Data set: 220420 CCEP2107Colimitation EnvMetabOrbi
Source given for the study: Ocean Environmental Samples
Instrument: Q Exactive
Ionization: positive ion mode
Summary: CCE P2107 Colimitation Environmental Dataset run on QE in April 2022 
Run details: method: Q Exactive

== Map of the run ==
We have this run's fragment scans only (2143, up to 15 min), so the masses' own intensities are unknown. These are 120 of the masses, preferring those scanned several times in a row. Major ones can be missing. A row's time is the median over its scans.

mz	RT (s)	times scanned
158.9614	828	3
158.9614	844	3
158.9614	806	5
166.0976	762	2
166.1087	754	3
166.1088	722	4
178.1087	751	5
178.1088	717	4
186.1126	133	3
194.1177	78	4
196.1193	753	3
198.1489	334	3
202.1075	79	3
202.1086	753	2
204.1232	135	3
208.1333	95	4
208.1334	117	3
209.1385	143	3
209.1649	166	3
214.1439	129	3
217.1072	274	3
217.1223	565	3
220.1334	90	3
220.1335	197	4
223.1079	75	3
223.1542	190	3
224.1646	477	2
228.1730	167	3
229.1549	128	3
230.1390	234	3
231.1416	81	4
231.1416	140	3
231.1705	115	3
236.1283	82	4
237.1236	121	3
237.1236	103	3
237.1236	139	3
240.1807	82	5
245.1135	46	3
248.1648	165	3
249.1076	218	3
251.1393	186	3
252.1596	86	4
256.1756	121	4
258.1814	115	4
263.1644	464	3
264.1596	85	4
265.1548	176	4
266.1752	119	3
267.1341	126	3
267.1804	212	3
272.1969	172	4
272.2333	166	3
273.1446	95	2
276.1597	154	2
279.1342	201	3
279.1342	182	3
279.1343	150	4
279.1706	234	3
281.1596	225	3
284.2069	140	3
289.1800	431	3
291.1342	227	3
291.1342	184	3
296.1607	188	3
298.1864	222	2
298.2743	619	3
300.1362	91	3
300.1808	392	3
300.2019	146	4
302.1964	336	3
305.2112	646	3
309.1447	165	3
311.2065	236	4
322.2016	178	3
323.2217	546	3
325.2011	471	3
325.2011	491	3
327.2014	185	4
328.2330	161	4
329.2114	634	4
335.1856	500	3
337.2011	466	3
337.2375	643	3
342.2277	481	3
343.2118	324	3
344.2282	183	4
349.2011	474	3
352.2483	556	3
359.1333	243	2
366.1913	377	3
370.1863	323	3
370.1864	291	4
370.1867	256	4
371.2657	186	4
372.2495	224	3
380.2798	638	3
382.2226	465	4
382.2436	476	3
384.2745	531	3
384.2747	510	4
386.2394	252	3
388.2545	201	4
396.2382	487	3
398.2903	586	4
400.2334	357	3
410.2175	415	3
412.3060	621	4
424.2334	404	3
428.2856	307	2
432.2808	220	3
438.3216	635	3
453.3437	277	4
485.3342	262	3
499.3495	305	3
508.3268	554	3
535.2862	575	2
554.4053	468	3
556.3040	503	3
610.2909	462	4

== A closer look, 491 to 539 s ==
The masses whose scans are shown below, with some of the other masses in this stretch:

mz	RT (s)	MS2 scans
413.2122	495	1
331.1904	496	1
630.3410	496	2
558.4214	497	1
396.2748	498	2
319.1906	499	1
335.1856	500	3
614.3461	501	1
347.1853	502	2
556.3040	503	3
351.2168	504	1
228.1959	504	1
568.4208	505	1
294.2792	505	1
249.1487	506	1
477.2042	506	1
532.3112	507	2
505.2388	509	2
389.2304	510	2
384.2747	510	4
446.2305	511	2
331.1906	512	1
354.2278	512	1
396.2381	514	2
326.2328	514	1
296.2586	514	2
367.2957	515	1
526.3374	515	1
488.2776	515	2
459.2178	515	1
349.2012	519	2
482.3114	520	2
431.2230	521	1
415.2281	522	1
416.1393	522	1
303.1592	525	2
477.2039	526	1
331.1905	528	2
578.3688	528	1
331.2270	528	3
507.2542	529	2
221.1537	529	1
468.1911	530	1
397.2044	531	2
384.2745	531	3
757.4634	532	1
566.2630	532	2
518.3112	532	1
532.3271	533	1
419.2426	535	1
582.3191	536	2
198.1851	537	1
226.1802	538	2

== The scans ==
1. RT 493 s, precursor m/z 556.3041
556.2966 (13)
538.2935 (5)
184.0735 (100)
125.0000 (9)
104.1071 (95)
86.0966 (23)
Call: Likely formula C28H46NO8P ([M+H]+, ion C28H47NO8P+). Class: Glycerophospholipids.
Peaks:
538.2935 C28H45NO7P+ (H2O lost)
184.0735 C5H15NO4P+
125.0000 C2H6O4P+
104.1071 C5H14NO+
86.0966 C5H12N+

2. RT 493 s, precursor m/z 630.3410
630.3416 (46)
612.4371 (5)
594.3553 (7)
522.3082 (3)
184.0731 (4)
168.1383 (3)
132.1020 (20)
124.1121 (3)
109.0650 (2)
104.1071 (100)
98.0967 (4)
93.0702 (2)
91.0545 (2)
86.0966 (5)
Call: Fragments with one fitting formula: 132.1020 C6H14NO2+, 104.1071 C5H14NO+, 86.0966 C5H12N+. Possible markers: 104.1071 (choline). Formula candidates: C31H53NO10P+, score 0.16.

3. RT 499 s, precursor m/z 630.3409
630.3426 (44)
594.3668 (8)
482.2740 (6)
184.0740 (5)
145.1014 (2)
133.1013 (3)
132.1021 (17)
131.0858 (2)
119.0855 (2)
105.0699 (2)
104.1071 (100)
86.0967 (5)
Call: Fragments with one fitting formula: 132.1021 C6H14NO2+, 104.1071 C5H14NO+, 86.0967 C5H12N+. Possible markers: 104.1071 (choline). Formula candidates: C31H53NO10P+, score 0.41.

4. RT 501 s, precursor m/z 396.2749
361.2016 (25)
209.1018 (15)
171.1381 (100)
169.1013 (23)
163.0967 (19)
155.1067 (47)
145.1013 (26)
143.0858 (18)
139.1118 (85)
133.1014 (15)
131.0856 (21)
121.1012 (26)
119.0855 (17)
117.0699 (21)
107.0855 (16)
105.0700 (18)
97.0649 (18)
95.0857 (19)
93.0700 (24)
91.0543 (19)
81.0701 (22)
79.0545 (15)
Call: Tentative composition C22H38NO5+.
Peaks:
171.1381 C10H19O2+
169.1013 C13H13+
163.0967 C7H15O4+
155.1067 C9H15O2+
143.0858 C11H11+
139.1118 C9H15O+
131.0856 C10H11+
119.0855 C9H11+
117.0699 C9H9+
107.0855 C8H11+
105.0700 C8H9+
97.0649 C6H9O+
95.0857 C7H11+
93.0700 C7H9+
91.0543 C7H7+
81.0701 C6H9+
79.0545 C6H7+

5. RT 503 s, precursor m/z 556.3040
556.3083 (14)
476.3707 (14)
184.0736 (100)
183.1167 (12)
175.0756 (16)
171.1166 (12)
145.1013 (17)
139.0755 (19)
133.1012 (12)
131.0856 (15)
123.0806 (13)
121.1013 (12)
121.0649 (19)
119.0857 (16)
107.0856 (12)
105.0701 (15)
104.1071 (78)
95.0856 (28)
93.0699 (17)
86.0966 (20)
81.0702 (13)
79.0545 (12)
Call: Ion formula C28H47NO8P+; adduct and structure open. Class: Glycerophospholipids. This scan alone may not settle the call.
Peaks:
556.3083 precursor
184.0736 C5H15NO4P+
183.1167 C14H15+
175.0756 C11H11O2+
171.1166 C13H15+
139.0755 C8H11O2+
131.0856 C10H11+
123.0806 C8H11O+
121.0649 C8H9O+
119.0857 C9H11+
107.0856 C8H11+
105.0701 C8H9+
104.1071 C5H14NO+
95.0856 C7H11+
93.0699 C7H9+
86.0966 C5H12N+
81.0702 C6H9+
79.0545 C6H7+

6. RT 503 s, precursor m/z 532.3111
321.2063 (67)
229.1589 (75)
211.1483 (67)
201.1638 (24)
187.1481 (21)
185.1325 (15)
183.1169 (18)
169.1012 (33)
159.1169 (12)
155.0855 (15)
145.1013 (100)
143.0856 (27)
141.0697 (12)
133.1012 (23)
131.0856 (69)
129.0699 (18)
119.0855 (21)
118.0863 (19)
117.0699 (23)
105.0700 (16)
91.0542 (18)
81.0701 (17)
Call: Likely formula C26H42O10 ([M+NH4]+, ion C26H46NO10+).
Peaks:
321.2063 C19H29O4+
229.1589 C16H21O+
211.1483 C16H19+
201.1638 C15H21+
187.1481 C14H19+
185.1325 C14H17+
183.1169 C14H15+
169.1012 C13H13+
159.1169 C12H15+
155.0855 C12H11+
143.0856 C11H11+
141.0697 C11H9+
131.0856 C10H11+
129.0699 C10H9+
119.0855 C9H11+
117.0699 C9H9+
105.0700 C8H9+
91.0542 C7H7+
81.0701 C6H9+

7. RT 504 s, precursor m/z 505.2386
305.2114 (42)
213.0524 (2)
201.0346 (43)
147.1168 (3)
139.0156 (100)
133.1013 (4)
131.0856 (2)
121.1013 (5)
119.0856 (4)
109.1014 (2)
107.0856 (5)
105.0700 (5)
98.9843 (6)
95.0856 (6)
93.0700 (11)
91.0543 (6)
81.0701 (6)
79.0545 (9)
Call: Fragments with one fitting formula: 105.0700 C8H9+, 95.0856 C7H11+, 93.0700 C7H9+, 91.0543 C7H7+, 81.0701 C6H9+, 79.0545 C6H7+.

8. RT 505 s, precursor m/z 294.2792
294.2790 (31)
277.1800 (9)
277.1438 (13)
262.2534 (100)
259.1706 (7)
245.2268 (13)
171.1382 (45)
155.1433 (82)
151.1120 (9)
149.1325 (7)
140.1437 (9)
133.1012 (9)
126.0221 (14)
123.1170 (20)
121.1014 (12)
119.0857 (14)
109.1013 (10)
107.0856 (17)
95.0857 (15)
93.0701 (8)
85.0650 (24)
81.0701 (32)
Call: Likely formula C19H35NO ([M+H]+, ion C19H36NO+).
Peaks:
294.2790 precursor
262.2534 C18H32N+ (CH4O lost)
245.2268 C18H29+
155.1433 C10H19O+
151.1120 C10H15O+
149.1325 C11H17+
140.1437 C9H18N+
123.1170 C9H15+
119.0857 C9H11+
109.1013 C8H13+
107.0856 C8H11+
95.0857 C7H11+
93.0701 C7H9+
85.0650 C5H9O+
81.0701 C6H9+

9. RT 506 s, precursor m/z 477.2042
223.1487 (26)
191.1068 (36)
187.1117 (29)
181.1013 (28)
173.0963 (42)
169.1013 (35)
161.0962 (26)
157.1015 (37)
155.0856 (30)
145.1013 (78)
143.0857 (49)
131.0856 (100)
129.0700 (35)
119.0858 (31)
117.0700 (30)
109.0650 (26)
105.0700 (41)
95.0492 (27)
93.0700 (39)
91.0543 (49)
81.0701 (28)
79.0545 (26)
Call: Fragments with one fitting formula: 169.1013 C13H13+, 157.1015 C12H13+, 155.0856 C12H11+, 143.0857 C11H11+, 131.0856 C10H11+, 129.0700 C10H9+, 119.0858 C9H11+, 117.0700 C9H9+, 109.0650 C7H9O+, 105.0700 C8H9+, 95.0492 C6H7O+, 93.0700 C7H9+, 91.0543 C7H7+, 81.0701 C6H9+, 79.0545 C6H7+. Possible markers: 91.0543 (benzyl or tropylium). Formula candidates: C25H34O7P+, score 0.34.

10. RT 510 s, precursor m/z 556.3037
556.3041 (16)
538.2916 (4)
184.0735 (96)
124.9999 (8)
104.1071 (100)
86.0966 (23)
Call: Likely formula C28H46NO8P ([M+H]+, ion C28H47NO8P+). Class: Glycerophospholipids.
Peaks:
556.3041 precursor
184.0735 C5H15NO4P+
124.9999 C2H6O4P+
104.1071 C5H14NO+
86.0966 C5H12N+

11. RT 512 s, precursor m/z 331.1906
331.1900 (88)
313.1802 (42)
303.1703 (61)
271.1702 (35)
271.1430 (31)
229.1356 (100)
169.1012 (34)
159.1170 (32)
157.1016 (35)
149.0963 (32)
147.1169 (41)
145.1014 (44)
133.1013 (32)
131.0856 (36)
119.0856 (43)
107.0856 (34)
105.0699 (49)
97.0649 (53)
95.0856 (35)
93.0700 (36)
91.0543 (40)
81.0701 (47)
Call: Ion formula C20H27O4+; adduct and structure open.
Peaks:
331.1900 precursor
313.1802 C20H25O3+ (H2O lost)
271.1702 C18H23O2+ (C2H4O2 lost)
169.1012 C13H13+
159.1170 C12H15+
157.1016 C12H13+
149.0963 C10H13O+
147.1169 C11H15+
131.0856 C10H11+
119.0856 C9H11+
107.0856 C8H11+
105.0699 C8H9+
97.0649 C6H9O+
95.0856 C7H11+
93.0700 C7H9+
91.0543 C7H7+
81.0701 C6H9+

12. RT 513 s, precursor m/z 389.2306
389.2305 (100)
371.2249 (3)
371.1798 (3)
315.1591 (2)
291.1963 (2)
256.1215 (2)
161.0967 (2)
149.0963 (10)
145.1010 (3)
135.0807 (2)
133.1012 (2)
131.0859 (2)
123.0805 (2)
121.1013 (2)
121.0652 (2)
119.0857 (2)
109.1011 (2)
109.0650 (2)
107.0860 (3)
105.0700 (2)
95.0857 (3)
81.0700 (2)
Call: Tentative composition C21H34NaO5+. This scan alone may not settle the call.
Chance of each structure for C21H34O5 [M+Na]+:
Prostaglandin E2 methyl ester, CCCCCC(O)C=CC1C(O)CC(=O)C1CC=CCCCC(=O)OC, p=0.12
Prostaglandin D2 methyl ester, CCCCCC(O)C=CC1C(=O)CC(O)C1CC=CCCCC(=O)OC, p=0.05
something else, p=0.83
Peaks:
389.2305 precursor
291.1963 C18H27O3+ (C3H7NaO2 lost)
161.0967 C11H13O+
149.0963 C10H13O+
135.0807 C9H11O+
131.0859 C10H11+
123.0805 C8H11O+
121.0652 C8H9O+
119.0857 C9H11+
109.1011 C8H13+
109.0650 C7H9O+
107.0860 C8H11+
105.0700 C8H9+
95.0857 C7H11+
81.0700 C6H9+

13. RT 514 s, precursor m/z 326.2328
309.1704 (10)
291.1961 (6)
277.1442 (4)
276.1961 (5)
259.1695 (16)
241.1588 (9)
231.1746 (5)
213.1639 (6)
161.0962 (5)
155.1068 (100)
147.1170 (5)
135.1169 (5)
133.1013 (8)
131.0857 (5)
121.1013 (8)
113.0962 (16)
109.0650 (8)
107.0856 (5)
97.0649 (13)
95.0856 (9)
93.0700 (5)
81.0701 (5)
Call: Ion formula C18H32NO4+; adduct and structure open.
Peaks:
291.1961 C18H27O3+ (H2O + NH3 lost)
276.1961 C17H26NO2+
259.1695 C17H23O2+
241.1588 C17H21O+
231.1746 C16H23O+
213.1639 C16H21+
161.0962 C11H13O+
155.1068 C9H15O2+
147.1170 C11H15+
135.1169 C10H15+
131.0857 C10H11+
113.0962 C7H13O+
109.0650 C7H9O+
107.0856 C8H11+
97.0649 C6H9O+
95.0856 C7H11+
93.0700 C7H9+
81.0701 C6H9+

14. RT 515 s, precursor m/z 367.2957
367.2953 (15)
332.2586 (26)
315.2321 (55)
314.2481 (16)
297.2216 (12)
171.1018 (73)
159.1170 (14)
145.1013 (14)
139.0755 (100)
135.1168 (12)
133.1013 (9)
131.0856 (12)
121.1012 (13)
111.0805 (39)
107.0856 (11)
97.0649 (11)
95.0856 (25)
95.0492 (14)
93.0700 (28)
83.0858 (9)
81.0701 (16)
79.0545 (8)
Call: Formula C21H38N2O3 ([M+H]+), rings plus double bonds: 4. No structure assigned.
Peaks:
367.2953 precursor
332.2586 C21H34NO2+ (H2O + NH3 lost)
314.2481 C21H32NO+ (2 H2O + NH3 lost)
171.1018 C9H15O3+
159.1170 C12H15+
139.0755 C8H11O2+
135.1168 C10H15+
131.0856 C10H11+
111.0805 C7H11O+
107.0856 C8H11+
97.0649 C6H9O+
95.0856 C7H11+
95.0492 C6H7O+
93.0700 C7H9+
83.0858 C6H11+
81.0701 C6H9+
79.0545 C6H7+

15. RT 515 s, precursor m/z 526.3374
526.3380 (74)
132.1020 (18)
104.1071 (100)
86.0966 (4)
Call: Ion formula C28H48NO8+; adduct and structure open.
Peaks:
526.3380 precursor
132.1020 C6H14NO2+
104.1071 C5H14NO+
86.0966 C5H12N+

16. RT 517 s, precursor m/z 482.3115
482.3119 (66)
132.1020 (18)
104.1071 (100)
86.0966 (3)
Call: Tentative composition C26H44NO7+. This scan alone may not settle the call.
Peaks:
482.3119 precursor
132.1020 C6H14NO2+
104.1071 C5H14NO+

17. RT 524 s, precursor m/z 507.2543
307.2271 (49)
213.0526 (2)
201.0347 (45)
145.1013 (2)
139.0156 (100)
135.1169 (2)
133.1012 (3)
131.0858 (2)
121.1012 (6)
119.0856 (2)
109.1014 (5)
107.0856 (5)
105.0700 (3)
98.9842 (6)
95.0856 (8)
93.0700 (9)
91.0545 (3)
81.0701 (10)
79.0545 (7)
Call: Fragments with one fitting formula: 109.1014 C8H13+, 107.0856 C8H11+, 95.0856 C7H11+, 93.0700 C7H9+, 81.0701 C6H9+, 79.0545 C6H7+.

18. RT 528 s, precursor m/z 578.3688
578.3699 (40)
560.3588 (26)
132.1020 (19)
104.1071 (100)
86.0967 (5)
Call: Tentative composition C32H52NO8+.
Peaks:
578.3699 precursor
560.3588 C32H50NO7+ (H2O lost)
132.1020 C6H14NO2+
104.1071 C5H14NO+
86.0967 C5H12N+

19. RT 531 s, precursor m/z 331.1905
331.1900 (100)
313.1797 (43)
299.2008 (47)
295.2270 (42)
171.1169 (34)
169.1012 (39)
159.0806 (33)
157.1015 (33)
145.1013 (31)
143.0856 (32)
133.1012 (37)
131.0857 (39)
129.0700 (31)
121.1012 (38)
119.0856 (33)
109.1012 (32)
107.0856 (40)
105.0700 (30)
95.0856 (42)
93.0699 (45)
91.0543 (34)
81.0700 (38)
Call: Ion formula C20H27O4+; adduct and structure open.
Peaks:
331.1900 precursor
313.1797 C20H25O3+ (H2O lost)
171.1169 C13H15+
169.1012 C13H13+
159.0806 C11H11O+
157.1015 C12H13+
143.0856 C11H11+
131.0857 C10H11+
129.0700 C10H9+
119.0856 C9H11+
109.1012 C8H13+
107.0856 C8H11+
105.0700 C8H9+
95.0856 C7H11+
93.0699 C7H9+
91.0543 C7H7+
81.0700 C6H9+

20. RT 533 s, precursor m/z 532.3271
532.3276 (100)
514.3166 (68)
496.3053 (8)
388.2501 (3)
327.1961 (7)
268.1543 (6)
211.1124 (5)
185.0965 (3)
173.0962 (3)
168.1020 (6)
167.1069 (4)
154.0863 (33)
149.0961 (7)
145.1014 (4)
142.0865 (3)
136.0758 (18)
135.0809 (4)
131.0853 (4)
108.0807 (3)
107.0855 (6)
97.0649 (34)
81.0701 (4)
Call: Likely formula C30H45NO7 ([M+H]+, ion C30H46NO7+).
Peaks:
532.3276 precursor
514.3166 C30H44NO6+ (H2O lost)
496.3053 C30H42NO5+ (2 H2O lost)
327.1961 C21H27O3+
268.1543 C14H22NO4+
211.1124 C15H15O+
185.0965 C13H13O+
173.0962 C12H13O+
168.1020 C9H14NO2+
167.1069 C10H15O2+
154.0863 C8H12NO2+
149.0961 C10H13O+
142.0865 C7H12NO2+
136.0758 C8H10NO+
135.0809 C9H11O+
131.0853 C10H11+
108.0807 C7H10N+
107.0855 C8H11+
97.0649 C6H9O+
81.0701 C6H9+

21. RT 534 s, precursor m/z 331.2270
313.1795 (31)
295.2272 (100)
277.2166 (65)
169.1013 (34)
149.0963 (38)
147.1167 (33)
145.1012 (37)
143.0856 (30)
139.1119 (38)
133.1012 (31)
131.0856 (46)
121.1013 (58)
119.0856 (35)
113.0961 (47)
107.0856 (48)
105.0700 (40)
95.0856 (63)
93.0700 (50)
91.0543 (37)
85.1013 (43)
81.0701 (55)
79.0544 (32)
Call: Ion formula C21H31O3+; adduct and structure open.
Peaks:
277.2166 C18H29O2+ (C3H2O lost)
169.1013 C13H13+
149.0963 C10H13O+
147.1167 C11H15+
143.0856 C11H11+
139.1119 C9H15O+
131.0856 C10H11+
119.0856 C9H11+
113.0961 C7H13O+
107.0856 C8H11+
105.0700 C8H9+
95.0856 C7H11+
93.0700 C7H9+
91.0543 C7H7+
85.1013 C6H13+
81.0701 C6H9+
79.0544 C6H7+

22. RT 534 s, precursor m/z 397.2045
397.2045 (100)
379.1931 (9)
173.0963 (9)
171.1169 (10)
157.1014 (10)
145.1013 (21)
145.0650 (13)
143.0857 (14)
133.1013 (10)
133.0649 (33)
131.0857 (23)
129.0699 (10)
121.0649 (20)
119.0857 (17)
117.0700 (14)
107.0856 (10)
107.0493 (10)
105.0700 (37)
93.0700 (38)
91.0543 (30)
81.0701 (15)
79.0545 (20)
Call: Mass differences fit H2O to 379.1931. Formula candidates: C21H33O5S+, score 0.75; C24H30ClN2O+, score 0.16. Assuming C21H33O5S+: assigned product ions: 379.1931 C21H31O4S+, 173.0963 C12H13O+, 171.1169 C13H15+, 157.1014 C12H13+, 145.0650 C10H9O+, 143.0857 C11H11+, 133.0649 C9H9O+, 131.0857 C10H11+, 129.0699 C10H9+, 121.0649 C8H9O+, 119.0857 C9H11+, 117.0700 C9H9+, 107.0856 C8H11+, 107.0493 C7H7O+, 105.0700 C8H9+, 93.0700 C7H9+, 91.0543 C7H7+, 81.0701 C6H9+, 79.0545 C6H7+.

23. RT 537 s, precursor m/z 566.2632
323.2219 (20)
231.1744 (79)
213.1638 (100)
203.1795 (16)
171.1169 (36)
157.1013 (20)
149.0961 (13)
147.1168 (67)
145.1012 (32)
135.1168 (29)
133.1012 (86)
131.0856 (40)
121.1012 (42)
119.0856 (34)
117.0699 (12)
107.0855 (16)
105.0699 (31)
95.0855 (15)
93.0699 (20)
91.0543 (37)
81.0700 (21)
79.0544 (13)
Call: Tentatively the lipid SQMG 16:4 (C25H40O11S, [M+NH4]+).
Peaks:
323.2219 C19H31O4+
231.1744 C16H23O+
213.1638 C16H21+
203.1795 C15H23+
171.1169 C13H15+
157.1013 C12H13+
149.0961 C10H13O+
147.1168 C11H15+
135.1168 C10H15+
131.0856 C10H11+
119.0856 C9H11+
117.0699 C9H9+
107.0855 C8H11+
105.0699 C8H9+
95.0855 C7H11+
93.0699 C7H9+
91.0543 C7H7+
81.0700 C6H9+
79.0544 C6H7+

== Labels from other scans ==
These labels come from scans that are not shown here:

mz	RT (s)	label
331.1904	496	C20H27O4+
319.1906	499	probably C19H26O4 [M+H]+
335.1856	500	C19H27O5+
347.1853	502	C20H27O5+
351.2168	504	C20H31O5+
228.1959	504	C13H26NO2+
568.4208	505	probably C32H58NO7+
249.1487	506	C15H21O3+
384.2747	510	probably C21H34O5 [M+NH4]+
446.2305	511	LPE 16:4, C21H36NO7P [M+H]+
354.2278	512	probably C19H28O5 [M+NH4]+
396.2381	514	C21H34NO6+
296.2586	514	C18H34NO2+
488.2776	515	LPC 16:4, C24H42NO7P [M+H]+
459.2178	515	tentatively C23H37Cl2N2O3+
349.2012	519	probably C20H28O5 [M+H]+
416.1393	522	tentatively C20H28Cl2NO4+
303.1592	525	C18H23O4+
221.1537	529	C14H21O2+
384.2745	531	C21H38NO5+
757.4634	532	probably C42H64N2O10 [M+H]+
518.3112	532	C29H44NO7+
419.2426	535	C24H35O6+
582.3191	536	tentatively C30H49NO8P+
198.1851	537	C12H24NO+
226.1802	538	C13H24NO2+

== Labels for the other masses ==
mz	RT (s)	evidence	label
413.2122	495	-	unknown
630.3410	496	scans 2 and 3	unknown
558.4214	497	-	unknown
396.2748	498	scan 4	tentatively C22H38NO5+
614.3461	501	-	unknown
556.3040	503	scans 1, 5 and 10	probably C28H46NO8P [M+H]+
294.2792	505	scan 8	probably C19H35NO [M+H]+
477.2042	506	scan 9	unknown
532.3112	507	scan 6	probably C26H42O10 [M+NH4]+
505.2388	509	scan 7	unknown
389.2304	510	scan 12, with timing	probably [M+Na]+ of the molecule that gives 384.2747 (C21H34O5)
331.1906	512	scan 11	C20H27O4+
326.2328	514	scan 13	C18H32NO4+
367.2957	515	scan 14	probably C21H38N2O3 [M+H]+
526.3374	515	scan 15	C28H48NO8+
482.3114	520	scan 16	tentatively C26H44NO7+
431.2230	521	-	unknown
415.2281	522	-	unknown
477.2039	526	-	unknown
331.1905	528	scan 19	C20H27O4+
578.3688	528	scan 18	tentatively C32H52NO8+
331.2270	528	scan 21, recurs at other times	C21H31O3+ (perhaps background, or a peak's tail)
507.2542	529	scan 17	unknown
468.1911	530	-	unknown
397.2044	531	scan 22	unknown
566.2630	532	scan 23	tentatively SQMG 16:4, C25H40O11S [M+NH4]+
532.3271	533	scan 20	probably C30H45NO7 [M+H]+

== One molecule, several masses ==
- At 510 s, 2 masses probably come from one molecule, C21H34O5: 384.2747 [M+NH4]+ and 389.2304 [M+Na]+.